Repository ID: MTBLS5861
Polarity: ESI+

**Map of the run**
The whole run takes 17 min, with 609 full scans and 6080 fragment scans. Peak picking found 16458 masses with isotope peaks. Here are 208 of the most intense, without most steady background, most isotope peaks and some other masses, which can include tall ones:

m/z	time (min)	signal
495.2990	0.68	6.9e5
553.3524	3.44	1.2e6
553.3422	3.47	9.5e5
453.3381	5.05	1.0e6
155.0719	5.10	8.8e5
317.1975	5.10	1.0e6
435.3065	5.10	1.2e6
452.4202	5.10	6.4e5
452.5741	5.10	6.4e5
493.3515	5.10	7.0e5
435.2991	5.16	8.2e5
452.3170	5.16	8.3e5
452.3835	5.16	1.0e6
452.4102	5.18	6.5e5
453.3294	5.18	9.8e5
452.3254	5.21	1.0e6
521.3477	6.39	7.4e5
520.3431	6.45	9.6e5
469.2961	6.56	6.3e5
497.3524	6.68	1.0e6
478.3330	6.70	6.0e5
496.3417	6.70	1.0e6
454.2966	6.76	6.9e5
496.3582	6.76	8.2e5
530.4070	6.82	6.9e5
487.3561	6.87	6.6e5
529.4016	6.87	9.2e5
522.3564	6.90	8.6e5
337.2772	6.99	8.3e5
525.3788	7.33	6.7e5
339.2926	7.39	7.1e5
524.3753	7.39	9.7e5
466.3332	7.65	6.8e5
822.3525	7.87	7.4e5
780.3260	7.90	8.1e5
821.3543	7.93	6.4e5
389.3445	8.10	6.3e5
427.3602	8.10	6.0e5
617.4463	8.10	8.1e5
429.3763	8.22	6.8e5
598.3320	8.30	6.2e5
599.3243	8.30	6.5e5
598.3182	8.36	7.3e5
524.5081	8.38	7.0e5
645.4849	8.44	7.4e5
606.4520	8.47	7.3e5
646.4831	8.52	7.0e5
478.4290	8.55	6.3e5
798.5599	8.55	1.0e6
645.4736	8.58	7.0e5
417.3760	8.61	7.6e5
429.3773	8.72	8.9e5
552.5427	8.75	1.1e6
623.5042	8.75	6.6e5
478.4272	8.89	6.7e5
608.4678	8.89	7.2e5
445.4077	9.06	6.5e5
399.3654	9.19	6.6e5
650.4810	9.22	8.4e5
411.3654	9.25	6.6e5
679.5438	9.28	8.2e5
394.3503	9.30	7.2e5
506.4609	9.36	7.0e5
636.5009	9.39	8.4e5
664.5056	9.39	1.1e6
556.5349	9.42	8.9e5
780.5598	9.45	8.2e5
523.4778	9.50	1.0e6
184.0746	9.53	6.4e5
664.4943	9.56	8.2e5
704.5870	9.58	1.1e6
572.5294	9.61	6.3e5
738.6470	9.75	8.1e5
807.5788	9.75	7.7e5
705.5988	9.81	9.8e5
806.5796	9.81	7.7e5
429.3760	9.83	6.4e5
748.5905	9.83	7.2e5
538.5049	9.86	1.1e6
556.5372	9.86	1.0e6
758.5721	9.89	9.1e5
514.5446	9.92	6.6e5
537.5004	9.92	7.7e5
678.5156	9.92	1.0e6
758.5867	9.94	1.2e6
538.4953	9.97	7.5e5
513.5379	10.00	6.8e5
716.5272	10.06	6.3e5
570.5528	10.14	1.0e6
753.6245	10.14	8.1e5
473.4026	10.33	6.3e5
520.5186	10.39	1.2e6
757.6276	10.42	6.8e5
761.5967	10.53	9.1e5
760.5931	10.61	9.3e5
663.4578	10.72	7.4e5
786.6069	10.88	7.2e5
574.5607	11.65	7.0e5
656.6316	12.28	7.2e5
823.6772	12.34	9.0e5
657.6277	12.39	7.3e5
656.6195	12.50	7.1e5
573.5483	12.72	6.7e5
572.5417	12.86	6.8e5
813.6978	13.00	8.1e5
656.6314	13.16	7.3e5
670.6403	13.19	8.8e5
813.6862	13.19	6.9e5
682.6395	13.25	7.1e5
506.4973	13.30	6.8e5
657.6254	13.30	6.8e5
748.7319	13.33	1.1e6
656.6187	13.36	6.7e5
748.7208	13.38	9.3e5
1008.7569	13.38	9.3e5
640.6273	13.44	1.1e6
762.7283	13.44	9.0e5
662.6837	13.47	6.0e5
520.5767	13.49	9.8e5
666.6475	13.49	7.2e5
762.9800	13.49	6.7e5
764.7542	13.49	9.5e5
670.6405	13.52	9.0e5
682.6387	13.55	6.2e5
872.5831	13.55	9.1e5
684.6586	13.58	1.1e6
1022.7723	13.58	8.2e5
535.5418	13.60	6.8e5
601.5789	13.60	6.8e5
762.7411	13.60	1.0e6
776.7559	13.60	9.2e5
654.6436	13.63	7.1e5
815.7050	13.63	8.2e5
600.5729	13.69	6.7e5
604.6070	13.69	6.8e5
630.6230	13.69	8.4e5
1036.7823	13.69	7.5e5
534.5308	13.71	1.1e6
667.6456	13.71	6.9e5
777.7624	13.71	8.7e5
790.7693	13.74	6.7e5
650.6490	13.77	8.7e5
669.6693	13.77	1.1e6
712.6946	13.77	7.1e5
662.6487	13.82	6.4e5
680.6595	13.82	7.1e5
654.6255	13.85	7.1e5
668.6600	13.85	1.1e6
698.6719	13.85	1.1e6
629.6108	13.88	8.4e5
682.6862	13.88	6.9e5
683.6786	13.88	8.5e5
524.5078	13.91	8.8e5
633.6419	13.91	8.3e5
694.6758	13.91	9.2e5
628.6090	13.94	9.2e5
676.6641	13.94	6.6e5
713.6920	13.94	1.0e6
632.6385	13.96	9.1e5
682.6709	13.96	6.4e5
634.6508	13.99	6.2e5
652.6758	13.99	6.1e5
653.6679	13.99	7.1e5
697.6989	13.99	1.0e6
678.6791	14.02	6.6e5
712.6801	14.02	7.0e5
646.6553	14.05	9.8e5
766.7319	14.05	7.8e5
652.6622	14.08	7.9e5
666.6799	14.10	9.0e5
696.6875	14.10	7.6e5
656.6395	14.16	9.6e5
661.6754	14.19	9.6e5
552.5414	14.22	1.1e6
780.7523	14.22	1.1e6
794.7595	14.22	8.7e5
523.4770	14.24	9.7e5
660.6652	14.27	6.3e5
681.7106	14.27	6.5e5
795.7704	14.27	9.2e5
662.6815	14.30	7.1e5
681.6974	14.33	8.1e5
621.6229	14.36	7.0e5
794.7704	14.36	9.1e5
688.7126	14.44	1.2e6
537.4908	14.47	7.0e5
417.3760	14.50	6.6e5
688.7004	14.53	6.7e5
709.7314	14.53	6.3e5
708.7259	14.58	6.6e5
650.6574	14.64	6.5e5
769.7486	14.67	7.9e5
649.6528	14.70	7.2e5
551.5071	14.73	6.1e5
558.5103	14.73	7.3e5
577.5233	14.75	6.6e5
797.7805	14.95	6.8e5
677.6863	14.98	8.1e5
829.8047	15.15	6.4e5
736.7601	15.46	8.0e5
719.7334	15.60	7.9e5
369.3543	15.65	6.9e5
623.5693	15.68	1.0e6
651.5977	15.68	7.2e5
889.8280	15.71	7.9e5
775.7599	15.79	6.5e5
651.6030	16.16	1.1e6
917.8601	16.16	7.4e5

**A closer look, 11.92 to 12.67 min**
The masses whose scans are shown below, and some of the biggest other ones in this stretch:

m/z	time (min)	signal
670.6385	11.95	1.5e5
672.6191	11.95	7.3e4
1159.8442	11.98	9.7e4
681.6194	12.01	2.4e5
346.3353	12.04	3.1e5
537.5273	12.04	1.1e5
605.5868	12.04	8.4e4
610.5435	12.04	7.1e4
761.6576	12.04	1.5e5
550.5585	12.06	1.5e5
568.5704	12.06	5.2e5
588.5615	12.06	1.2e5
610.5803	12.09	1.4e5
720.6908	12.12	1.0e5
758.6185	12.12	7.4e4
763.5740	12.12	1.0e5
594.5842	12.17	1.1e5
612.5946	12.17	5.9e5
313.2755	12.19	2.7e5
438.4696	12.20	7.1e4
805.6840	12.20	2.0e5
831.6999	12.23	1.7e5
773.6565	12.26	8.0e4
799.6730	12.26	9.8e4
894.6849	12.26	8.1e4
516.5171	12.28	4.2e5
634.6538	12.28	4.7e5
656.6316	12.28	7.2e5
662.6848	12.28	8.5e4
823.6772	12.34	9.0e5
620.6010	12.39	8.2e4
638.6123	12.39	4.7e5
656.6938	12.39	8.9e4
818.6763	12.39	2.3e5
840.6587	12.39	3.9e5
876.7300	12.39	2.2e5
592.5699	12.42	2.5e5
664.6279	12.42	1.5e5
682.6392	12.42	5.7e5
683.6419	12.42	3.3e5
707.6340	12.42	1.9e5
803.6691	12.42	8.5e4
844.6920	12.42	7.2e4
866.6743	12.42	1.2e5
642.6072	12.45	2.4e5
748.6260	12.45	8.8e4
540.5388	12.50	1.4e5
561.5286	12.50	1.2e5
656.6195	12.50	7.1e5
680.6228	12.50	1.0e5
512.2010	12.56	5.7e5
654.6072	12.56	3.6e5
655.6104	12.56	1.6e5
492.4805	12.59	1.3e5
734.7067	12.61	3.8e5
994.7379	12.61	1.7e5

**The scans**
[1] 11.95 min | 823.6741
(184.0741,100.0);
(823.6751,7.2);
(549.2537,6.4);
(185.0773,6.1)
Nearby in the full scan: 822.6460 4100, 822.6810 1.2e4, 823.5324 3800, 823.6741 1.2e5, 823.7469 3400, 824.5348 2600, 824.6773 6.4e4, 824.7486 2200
Likely formula C48H91N2O6P ([M+H]+, ion C48H92N2O6P+).
Assigned peaks:
- m/z 184.0741 C5H15NO4P+
- m/z 823.6751 C48H92N2O6P+ precursor

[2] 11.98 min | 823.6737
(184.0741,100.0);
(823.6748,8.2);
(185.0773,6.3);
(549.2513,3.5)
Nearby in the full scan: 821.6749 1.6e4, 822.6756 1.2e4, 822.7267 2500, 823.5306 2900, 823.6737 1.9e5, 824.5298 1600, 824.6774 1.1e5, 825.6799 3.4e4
Likely formula C48H91N2O6P ([M+H]+, ion C48H92N2O6P+).
Assigned peaks:
- m/z 184.0741 C5H15NO4P+
- m/z 823.6748 C48H92N2O6P+ precursor

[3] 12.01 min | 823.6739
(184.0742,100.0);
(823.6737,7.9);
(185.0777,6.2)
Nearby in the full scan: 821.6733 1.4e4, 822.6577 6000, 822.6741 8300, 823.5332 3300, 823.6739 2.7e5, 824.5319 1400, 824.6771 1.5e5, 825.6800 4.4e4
Likely formula C48H91N2O6P ([M+H]+, ion C48H92N2O6P+). This scan alone may not settle the call.
Assigned peaks:
- m/z 184.0742 C5H15NO4P+
- m/z 823.6737 C48H92N2O6P+ precursor

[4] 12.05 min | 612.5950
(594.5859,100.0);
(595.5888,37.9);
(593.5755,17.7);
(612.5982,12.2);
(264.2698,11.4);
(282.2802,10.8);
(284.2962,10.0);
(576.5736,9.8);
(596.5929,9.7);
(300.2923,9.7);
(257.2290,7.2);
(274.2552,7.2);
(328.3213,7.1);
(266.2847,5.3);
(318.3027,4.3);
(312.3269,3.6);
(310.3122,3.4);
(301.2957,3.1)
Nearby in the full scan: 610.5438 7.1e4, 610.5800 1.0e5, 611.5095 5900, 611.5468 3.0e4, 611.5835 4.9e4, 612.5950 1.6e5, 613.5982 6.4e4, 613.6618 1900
Lipid Cer 38:0;O3 (C38H77NO4, [M+H]+); chains and positions are not fixed.
Assigned peaks:
- m/z 257.2290 C19H29+
- m/z 264.2698 C18H34N+
- m/z 266.2847 C18H36N+
- m/z 274.2552 C19H32N+
- m/z 282.2802 C18H36NO+
- m/z 284.2962 C18H38NO+
- m/z 300.2923 C18H38NO2+
- m/z 318.3027 C18H40NO3+
- m/z 328.3213 C20H42NO2+
- m/z 576.5736 C38H74NO2+ loss of 2 H2O
- m/z 594.5859 C38H76NO3+ loss of H2O
- m/z 612.5982 C38H78NO4+ precursor

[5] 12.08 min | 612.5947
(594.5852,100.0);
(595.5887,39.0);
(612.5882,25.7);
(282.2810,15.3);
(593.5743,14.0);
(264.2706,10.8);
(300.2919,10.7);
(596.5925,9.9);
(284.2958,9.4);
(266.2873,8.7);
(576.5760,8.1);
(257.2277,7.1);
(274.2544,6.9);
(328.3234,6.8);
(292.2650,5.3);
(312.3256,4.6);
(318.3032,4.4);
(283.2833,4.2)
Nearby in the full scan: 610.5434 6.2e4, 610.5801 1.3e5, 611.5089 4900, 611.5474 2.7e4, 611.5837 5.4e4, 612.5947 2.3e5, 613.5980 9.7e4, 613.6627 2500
Lipid Cer 38:0;O3 (C38H77NO4, [M+H]+); chains and positions are not fixed.
Assigned peaks:
- m/z 257.2277 C19H29+
- m/z 264.2706 C18H34N+
- m/z 274.2544 C19H32N+
- m/z 282.2810 C18H36NO+
- m/z 284.2958 C18H38NO+
- m/z 292.2650 C19H34NO+
- m/z 300.2919 C18H38NO2+
- m/z 312.3256 C20H42NO+
- m/z 318.3032 C18H40NO3+
- m/z 328.3234 C20H42NO2+
- m/z 576.5760 C38H74NO2+ loss of 2 H2O
- m/z 594.5852 C38H76NO3+ loss of H2O
- m/z 612.5882 C38H78NO4+ precursor

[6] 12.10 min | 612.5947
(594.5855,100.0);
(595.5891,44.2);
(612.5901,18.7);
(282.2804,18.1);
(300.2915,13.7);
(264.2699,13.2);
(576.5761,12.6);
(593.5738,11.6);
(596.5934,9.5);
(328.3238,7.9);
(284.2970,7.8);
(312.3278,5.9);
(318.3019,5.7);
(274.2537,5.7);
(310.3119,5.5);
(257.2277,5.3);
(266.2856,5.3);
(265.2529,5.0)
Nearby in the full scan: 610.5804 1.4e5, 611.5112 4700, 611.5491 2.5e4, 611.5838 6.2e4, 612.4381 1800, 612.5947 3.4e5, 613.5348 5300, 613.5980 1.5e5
Lipid Cer 38:0;O3 (C38H77NO4, [M+H]+); chains and positions are not fixed.
Assigned peaks:
- m/z 257.2277 C19H29+
- m/z 264.2699 C18H34N+
- m/z 265.2529 C18H33O+
- m/z 266.2856 C18H36N+
- m/z 274.2537 C19H32N+
- m/z 282.2804 C18H36NO+
- m/z 284.2970 C18H38NO+
- m/z 300.2915 C18H38NO2+
- m/z 310.3119 C20H40NO+
- m/z 312.3278 C20H42NO+
- m/z 318.3019 C18H40NO3+
- m/z 328.3238 C20H42NO2+
- m/z 576.5761 C38H74NO2+ loss of 2 H2O
- m/z 594.5855 C38H76NO3+ loss of H2O
- m/z 612.5901 C38H78NO4+ precursor

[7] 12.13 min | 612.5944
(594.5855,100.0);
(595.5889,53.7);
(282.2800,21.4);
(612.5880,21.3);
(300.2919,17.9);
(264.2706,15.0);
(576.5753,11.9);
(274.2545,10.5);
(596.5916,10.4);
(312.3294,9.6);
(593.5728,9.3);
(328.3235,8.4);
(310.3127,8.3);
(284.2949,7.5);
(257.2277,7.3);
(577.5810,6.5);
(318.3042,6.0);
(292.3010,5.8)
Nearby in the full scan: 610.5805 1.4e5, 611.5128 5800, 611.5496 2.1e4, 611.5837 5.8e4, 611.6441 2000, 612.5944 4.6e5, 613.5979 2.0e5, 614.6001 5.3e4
Lipid Cer 38:0;O3 (C38H77NO4, [M+H]+); chains and positions are not fixed.
Assigned peaks:
- m/z 257.2277 C19H29+
- m/z 264.2706 C18H34N+
- m/z 274.2545 C19H32N+
- m/z 282.2800 C18H36NO+
- m/z 284.2949 C18H38NO+
- m/z 292.3010 C20H38N+
- m/z 300.2919 C18H38NO2+
- m/z 310.3127 C20H40NO+
- m/z 328.3235 C20H42NO2+
- m/z 576.5753 C38H74NO2+ loss of 2 H2O
- m/z 594.5855 C38H76NO3+ loss of H2O
- m/z 612.5880 C38H78NO4+ precursor

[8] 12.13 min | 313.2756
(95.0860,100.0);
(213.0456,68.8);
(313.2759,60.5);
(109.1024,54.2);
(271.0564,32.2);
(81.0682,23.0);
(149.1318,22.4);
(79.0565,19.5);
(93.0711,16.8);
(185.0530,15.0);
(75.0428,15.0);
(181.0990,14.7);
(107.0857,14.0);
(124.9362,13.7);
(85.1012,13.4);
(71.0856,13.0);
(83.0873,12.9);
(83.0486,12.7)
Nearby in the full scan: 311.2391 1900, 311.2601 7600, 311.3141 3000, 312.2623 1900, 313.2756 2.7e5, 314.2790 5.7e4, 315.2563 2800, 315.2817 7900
Ion formula C19H37O3+; adduct and structure open. May be an in-source fragment.

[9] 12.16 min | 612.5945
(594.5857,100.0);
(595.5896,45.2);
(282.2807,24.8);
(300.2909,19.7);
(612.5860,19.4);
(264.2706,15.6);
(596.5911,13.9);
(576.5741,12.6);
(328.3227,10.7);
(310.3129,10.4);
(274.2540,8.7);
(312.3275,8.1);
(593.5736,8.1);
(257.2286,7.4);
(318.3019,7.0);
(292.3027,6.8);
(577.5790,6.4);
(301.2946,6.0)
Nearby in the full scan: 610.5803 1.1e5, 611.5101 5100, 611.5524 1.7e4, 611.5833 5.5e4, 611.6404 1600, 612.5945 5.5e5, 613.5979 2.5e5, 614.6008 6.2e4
Lipid Cer 38:0;O3 (C38H77NO4, [M+H]+); chains and positions are not fixed.
Assigned peaks:
- m/z 257.2286 C19H29+
- m/z 264.2706 C18H34N+
- m/z 274.2540 C19H32N+
- m/z 282.2807 C18H36NO+
- m/z 292.3027 C20H38N+
- m/z 300.2909 C18H38NO2+
- m/z 310.3129 C20H40NO+
- m/z 312.3275 C20H42NO+
- m/z 318.3019 C18H40NO3+
- m/z 328.3227 C20H42NO2+
- m/z 576.5741 C38H74NO2+ loss of 2 H2O
- m/z 594.5857 C38H76NO3+ loss of H2O

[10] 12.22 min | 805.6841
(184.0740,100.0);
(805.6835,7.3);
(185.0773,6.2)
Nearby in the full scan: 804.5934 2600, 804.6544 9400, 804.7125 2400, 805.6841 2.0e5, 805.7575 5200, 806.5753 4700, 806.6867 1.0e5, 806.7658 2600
Ion formula probably C45H94N2O7P+.
Assigned peaks:
- m/z 184.0740 C5H15NO4P+
- m/z 805.6835 C45H94N2O7P+ precursor

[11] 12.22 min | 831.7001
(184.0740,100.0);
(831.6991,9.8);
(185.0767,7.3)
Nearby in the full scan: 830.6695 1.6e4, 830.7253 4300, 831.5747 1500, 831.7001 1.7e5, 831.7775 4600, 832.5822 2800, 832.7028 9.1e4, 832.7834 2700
Likely formula C47H95N2O7P ([M+H]+, ion C47H96N2O7P+).
Assigned peaks:
- m/z 184.0740 C5H15NO4P+
- m/z 831.6991 C47H96N2O7P+ precursor

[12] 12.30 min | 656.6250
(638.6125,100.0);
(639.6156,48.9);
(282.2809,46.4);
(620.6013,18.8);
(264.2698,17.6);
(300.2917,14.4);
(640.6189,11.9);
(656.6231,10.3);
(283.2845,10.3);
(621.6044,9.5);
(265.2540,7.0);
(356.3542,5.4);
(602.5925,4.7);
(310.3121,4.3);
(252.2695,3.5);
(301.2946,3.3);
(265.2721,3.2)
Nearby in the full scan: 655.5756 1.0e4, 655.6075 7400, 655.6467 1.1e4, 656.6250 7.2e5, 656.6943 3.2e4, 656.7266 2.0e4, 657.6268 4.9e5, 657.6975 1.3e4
Ion formula C40H82NO5+; adduct and structure open. Likely class: Sphingolipids.
Assigned peaks:
- m/z 264.2698 C18H34N+
- m/z 265.2540 C18H33O+
- m/z 282.2809 C18H36NO+
- m/z 300.2917 C18H38NO2+
- m/z 310.3121 C20H40NO+
- m/z 356.3542 C22H46NO2+
- m/z 602.5925 C40H76NO2+ loss of 3 H2O
- m/z 620.6013 C40H78NO3+ loss of 2 H2O
- m/z 638.6125 C40H80NO4+ loss of H2O
- m/z 656.6231 C40H82NO5+ precursor

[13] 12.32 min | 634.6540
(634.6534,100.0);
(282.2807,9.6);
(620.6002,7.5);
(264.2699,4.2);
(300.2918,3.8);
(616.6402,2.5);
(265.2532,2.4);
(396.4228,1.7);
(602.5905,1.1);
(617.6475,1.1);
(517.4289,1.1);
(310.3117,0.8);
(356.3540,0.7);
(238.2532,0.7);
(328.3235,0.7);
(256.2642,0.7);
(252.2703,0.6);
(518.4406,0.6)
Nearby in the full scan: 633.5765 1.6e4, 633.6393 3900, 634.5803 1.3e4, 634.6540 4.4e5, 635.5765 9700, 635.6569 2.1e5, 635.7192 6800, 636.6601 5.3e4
Ion formula probably C42H84NO2+. Likely class: Sphingolipids.
Assigned peaks:
- m/z 238.2532 C16H32N+
- m/z 252.2703 C17H34N+
- m/z 256.2642 C16H34NO+
- m/z 264.2699 C18H34N+
- m/z 265.2532 C18H33O+
- m/z 282.2807 C18H36NO+
- m/z 300.2918 C18H38NO2+
- m/z 310.3117 C20H40NO+
- m/z 328.3235 C20H42NO2+
- m/z 356.3540 C22H46NO2+
- m/z 396.4228 C26H54NO+
- m/z 616.6402 C42H82NO+ loss of H2O
- m/z 634.6534 C42H84NO2+ precursor

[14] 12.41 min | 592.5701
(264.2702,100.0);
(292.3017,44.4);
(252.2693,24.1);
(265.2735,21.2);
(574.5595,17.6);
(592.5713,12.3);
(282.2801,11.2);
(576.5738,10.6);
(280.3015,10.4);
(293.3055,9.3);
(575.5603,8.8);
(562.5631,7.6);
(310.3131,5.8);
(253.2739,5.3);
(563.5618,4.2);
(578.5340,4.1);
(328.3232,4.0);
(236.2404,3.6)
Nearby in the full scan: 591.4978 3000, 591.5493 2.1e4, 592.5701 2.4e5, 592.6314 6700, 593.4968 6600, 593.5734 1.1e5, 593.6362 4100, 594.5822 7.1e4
Fragments are those of a ceramide. Mass fits Cer 38:2;O2, C38H73NO3, as [M+H]+.
Assigned peaks:
- m/z 252.2693 C17H34N+
- m/z 264.2702 C18H34N+
- m/z 280.3015 C19H38N+
- m/z 282.2801 C18H36NO+
- m/z 292.3017 C20H38N+
- m/z 310.3131 C20H40NO+
- m/z 328.3232 C20H42NO2+
- m/z 574.5595 C38H72NO2+ loss of H2O
- m/z 592.5713 C38H74NO3+ precursor

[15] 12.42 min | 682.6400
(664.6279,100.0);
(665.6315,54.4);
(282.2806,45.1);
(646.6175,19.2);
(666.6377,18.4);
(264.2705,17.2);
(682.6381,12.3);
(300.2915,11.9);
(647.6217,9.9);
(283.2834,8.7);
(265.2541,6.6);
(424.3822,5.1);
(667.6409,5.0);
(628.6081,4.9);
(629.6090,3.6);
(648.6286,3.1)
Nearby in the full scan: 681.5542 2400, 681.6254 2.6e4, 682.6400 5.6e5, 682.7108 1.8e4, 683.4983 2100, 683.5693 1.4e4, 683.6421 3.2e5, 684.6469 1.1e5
Ion formula C42H84NO5+; adduct and structure open.
Assigned peaks:
- m/z 264.2705 C18H34N+
- m/z 265.2541 C18H33O+
- m/z 282.2806 C18H36NO+
- m/z 300.2915 C18H38NO2+
- m/z 424.3822 C26H50NO3+
- m/z 628.6081 C42H78NO2+ loss of 3 H2O
- m/z 646.6175 C42H80NO3+ loss of 2 H2O
- m/z 664.6279 C42H82NO4+ loss of H2O
- m/z 682.6381 C42H84NO5+ precursor

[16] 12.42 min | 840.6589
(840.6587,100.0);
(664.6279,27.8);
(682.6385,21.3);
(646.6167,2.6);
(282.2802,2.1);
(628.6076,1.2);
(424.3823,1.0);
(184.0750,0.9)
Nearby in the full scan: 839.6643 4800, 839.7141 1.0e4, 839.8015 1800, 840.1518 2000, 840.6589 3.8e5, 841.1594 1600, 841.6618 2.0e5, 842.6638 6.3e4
Lipid HexCer 40:0;O4 (C46H91NO10, [M+Na]+); chains and positions are not fixed. Another ion of the same compound would help confirm this.
Assigned peaks:
- m/z 282.2802 C18H36NO+
- m/z 682.6385 C42H84NO5+
- m/z 840.6587 C46H91NNaO10+ precursor

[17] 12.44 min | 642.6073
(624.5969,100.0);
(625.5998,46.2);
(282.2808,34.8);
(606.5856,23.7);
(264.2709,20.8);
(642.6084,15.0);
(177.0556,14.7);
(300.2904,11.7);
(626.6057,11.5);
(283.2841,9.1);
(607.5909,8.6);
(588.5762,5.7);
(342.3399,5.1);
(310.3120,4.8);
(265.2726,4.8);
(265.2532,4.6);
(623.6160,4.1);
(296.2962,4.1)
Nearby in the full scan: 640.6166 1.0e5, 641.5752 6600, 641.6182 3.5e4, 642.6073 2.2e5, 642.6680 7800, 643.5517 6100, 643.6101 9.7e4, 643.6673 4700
Probably Cer 39:0;O4, C39H79NO5, as [M+H]+.
Assigned peaks:
- m/z 264.2709 C18H34N+
- m/z 265.2532 C18H33O+
- m/z 282.2808 C18H36NO+
- m/z 296.2962 C19H38NO+
- m/z 300.2904 C18H38NO2+
- m/z 310.3120 C20H40NO+
- m/z 342.3399 C21H44NO2+
- m/z 588.5762 C39H74NO2+ loss of 3 H2O
- m/z 606.5856 C39H76NO3+ loss of 2 H2O
- m/z 624.5969 C39H78NO4+ loss of H2O
- m/z 642.6084 C39H80NO5+ precursor

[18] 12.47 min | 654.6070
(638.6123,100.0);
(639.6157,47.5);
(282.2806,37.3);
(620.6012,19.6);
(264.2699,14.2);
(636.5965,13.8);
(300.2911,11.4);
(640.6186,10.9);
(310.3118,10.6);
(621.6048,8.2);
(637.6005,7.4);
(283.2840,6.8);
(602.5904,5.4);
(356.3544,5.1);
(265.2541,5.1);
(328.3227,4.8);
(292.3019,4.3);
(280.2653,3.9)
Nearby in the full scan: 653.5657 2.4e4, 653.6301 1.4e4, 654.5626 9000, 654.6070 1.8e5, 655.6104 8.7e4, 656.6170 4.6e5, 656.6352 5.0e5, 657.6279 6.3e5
Ion formula C40H80NO5+; adduct and structure open.

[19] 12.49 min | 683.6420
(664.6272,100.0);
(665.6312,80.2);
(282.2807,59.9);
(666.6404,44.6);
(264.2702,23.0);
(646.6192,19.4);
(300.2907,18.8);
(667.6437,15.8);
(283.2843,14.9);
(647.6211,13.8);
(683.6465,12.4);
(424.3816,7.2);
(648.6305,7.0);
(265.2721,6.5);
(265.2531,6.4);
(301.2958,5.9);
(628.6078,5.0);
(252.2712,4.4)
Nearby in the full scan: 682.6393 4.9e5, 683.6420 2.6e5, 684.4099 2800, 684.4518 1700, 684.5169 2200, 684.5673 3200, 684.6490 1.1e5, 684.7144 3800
Lipid Cer 42:1;O4 (C42H83NO5, [M+H]+); chains and positions are not fixed. What was isolated is the M+1 isotope of that ion.

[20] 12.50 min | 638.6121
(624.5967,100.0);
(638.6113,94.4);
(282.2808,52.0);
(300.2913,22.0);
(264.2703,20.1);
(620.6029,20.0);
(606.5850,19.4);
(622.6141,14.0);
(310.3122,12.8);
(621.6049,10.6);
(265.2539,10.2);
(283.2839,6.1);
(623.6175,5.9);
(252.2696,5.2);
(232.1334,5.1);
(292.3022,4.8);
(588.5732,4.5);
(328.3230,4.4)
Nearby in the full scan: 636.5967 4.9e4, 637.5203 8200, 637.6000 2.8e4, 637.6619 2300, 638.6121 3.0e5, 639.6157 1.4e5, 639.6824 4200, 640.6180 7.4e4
Ion formula C40H80NO4+; adduct and structure open.
Assigned peaks:
- m/z 252.2696 C17H34N+
- m/z 264.2703 C18H34N+
- m/z 265.2539 C18H33O+
- m/z 282.2808 C18H36NO+
- m/z 292.3022 C20H38N+
- m/z 300.2913 C18H38NO2+
- m/z 310.3122 C20H40NO+
- m/z 328.3230 C20H42NO2+
- m/z 588.5732 C39H74NO2+
- m/z 606.5850 C39H76NO3+ loss of CH4O
- m/z 620.6029 C40H78NO3+ loss of H2O
- m/z 624.5967 C39H78NO4+ loss of CH2
- m/z 638.6113 C40H80NO4+ precursor

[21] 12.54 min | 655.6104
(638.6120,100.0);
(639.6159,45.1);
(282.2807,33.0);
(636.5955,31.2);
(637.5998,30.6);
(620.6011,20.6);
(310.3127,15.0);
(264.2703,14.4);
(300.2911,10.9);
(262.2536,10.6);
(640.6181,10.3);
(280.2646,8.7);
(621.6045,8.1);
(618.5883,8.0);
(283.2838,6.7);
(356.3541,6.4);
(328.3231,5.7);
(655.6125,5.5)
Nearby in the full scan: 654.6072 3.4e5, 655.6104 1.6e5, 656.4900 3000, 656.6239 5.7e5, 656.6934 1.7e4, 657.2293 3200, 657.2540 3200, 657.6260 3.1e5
Ion formula C40H80NO5+; adduct and structure open. What was isolated is the M+1 isotope of that ion.

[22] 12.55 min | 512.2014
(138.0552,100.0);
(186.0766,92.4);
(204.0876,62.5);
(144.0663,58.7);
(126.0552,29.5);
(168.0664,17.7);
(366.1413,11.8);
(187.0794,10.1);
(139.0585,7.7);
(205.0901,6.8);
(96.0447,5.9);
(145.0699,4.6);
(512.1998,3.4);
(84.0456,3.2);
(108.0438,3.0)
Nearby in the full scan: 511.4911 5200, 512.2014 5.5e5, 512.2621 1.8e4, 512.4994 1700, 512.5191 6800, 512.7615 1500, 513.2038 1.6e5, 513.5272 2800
[M+H-H2O]+, C20H35NO15, CC(=O)NC1C(O)OC(CO)C(OC2OC(C)C(O)C(O)C2O)C1OC1OC(CO)C(O)C(O)C1O, Glycan Le-A Trisaccharide [level 2] Could also be Glycan Le-X Trisaccharide (CC(=O)NC1C(O)OC(CO)C(OC2OC(CO)C(O)C(O)C2O)C1OC1OC(C)C(O)C(O)C1O).
Assigned peaks:
- m/z 126.0552 C6H8NO2+
- m/z 138.0552 C7H8NO2+
- m/z 144.0663 C6H10NO3+
- m/z 168.0664 C8H10NO3+
- m/z 186.0766 C8H12NO4+
- m/z 204.0876 C8H14NO5+
- m/z 366.1413 C14H24NO10+
- m/z 512.1998 C20H34NO14+ precursor

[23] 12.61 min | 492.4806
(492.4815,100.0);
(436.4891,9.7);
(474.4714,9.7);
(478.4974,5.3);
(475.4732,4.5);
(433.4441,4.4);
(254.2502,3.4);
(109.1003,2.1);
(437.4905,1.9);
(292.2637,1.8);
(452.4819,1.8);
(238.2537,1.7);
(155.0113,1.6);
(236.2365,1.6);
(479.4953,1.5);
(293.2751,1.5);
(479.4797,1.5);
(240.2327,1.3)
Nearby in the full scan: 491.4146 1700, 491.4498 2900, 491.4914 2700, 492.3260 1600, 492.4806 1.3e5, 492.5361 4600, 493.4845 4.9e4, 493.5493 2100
No formula scored well. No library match.

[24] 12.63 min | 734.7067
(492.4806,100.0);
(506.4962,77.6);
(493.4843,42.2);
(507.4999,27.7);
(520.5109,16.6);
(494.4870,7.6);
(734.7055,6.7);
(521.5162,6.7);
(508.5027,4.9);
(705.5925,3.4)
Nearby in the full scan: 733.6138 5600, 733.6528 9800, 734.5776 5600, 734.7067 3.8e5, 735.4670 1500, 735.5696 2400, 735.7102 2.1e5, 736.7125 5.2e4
Tentative formulas, best first: C47H92NO4+ 0.81. Assuming C47H92NO4+: assigned product ions: 520.5109 C34H66NO2+, 506.4962 C33H64NO2+, 492.4806 C32H62NO2+. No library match.

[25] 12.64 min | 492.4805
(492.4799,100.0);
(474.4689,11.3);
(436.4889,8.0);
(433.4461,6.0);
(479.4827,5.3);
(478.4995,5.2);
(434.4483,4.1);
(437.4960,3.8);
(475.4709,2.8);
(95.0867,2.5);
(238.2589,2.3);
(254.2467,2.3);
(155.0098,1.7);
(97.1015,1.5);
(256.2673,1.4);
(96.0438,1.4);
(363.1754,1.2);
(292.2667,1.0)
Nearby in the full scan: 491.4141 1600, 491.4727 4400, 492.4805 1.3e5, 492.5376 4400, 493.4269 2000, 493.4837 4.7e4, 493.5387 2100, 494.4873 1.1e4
Ion formula probably C32H62NO2+.

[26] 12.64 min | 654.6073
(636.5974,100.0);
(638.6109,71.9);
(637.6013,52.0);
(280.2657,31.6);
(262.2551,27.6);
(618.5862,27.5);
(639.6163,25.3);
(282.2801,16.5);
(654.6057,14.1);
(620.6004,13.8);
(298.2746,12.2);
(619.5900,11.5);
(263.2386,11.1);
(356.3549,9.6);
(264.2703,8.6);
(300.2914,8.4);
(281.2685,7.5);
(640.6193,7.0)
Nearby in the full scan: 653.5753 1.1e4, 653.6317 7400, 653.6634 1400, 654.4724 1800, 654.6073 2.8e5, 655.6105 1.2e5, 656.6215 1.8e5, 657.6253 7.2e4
Probably Cer 40:1;O4, C40H79NO5, as [M+H]+.
Assigned peaks:
- m/z 262.2551 C18H32N+
- m/z 263.2386 C18H31O+
- m/z 264.2703 C18H34N+
- m/z 280.2657 C18H34NO+
- m/z 282.2801 C18H36NO+
- m/z 298.2746 C18H36NO2+
- m/z 300.2914 C18H38NO2+
- m/z 356.3549 C22H46NO2+
- m/z 618.5862 C40H76NO3+ loss of 2 H2O
- m/z 636.5974 C40H78NO4+ loss of H2O
- m/z 654.6057 C40H80NO5+ precursor

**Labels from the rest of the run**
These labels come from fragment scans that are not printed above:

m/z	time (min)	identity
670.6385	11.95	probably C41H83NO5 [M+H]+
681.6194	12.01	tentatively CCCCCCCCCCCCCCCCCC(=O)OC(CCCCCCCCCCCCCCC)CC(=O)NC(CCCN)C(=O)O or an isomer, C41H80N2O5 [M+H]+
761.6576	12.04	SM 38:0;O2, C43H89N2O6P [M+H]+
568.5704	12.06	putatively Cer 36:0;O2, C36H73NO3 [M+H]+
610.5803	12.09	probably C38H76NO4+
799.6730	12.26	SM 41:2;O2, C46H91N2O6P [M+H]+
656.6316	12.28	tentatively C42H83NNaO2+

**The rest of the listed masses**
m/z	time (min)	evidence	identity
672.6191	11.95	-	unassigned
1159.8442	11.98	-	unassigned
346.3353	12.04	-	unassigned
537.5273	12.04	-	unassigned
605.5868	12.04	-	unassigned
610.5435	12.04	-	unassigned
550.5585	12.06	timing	probably [M+H-H2O]+ of the molecule that gives 568.5704 (putatively Cer 36:0;O2)
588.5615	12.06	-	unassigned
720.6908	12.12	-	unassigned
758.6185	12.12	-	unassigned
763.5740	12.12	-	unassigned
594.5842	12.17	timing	probably [M+H-H2O]+ of the molecule that gives 612.5946 (Cer 38:0;O3)
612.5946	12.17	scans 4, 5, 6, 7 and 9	Cer 38:0;O3, C38H77NO4 [M+H]+
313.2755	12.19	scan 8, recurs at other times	probably C19H37O3+ (perhaps background, or a peak's tail)
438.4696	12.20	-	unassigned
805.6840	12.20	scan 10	tentatively C45H94N2O7P+
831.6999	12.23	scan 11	probably C47H95N2O7P [M+H]+
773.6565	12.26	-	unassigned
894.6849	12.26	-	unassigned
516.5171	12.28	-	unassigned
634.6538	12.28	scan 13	tentatively C42H84NO2+
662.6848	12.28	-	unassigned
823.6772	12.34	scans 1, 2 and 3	probably C48H91N2O6P [M+H]+
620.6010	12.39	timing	probably an in-source fragment of the molecule that gives 638.6123 (C40H80NO4+)
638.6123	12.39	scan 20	C40H80NO4+
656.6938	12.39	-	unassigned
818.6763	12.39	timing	probably [M+H]+ of the molecule that gives 840.6587 (likely HexCer 40:0;O4)
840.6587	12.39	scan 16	likely HexCer 40:0;O4, C46H91NO10 [M+Na]+
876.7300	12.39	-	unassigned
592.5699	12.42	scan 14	Cer 38:2;O2, C38H73NO3 [M+H]+
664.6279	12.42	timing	probably an in-source fragment of the molecule that gives 840.6587 (likely HexCer 40:0;O4)
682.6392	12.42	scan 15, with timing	C42H84NO5+, probably an in-source fragment of the molecule that gives 840.6587 (likely HexCer 40:0;O4)
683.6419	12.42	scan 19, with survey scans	probably an isotope peak of 682.6392
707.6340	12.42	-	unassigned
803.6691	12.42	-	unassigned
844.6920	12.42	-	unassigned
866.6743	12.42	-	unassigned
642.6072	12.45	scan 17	likely Cer 39:0;O4, C39H79NO5 [M+H]+
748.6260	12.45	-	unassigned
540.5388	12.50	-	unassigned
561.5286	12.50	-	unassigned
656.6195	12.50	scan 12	C40H82NO5+
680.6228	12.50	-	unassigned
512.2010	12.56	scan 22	putatively Glycan Le-A Trisaccharide or an isomer, C20H35NO15 [M+H-H2O]+
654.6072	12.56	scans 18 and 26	likely Cer 40:1;O4, C40H79NO5 [M+H]+
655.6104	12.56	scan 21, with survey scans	probably an isotope peak of 654.6072
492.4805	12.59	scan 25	tentatively C32H62NO2+
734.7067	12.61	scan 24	unassigned
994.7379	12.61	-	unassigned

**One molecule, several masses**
- At 12.06 min, 2 masses probably come from one molecule, putatively Cer 36:0;O2 (C36H73NO3): 568.5704 [M+H]+ and 550.5585 [M+H-H2O]+.
- At 12.17 min, 2 masses probably come from one molecule, Cer 38:0;O3 (C38H77NO4): 612.5946 [M+H]+ and 594.5842 [M+H-H2O]+.
- At 12.39 min, 4 masses probably come from one molecule, likely HexCer 40:0;O4 (C46H91NO10): 840.6587 [M+Na]+, 818.6763 [M+H]+, 664.6279 fragment and 682.6392 fragment.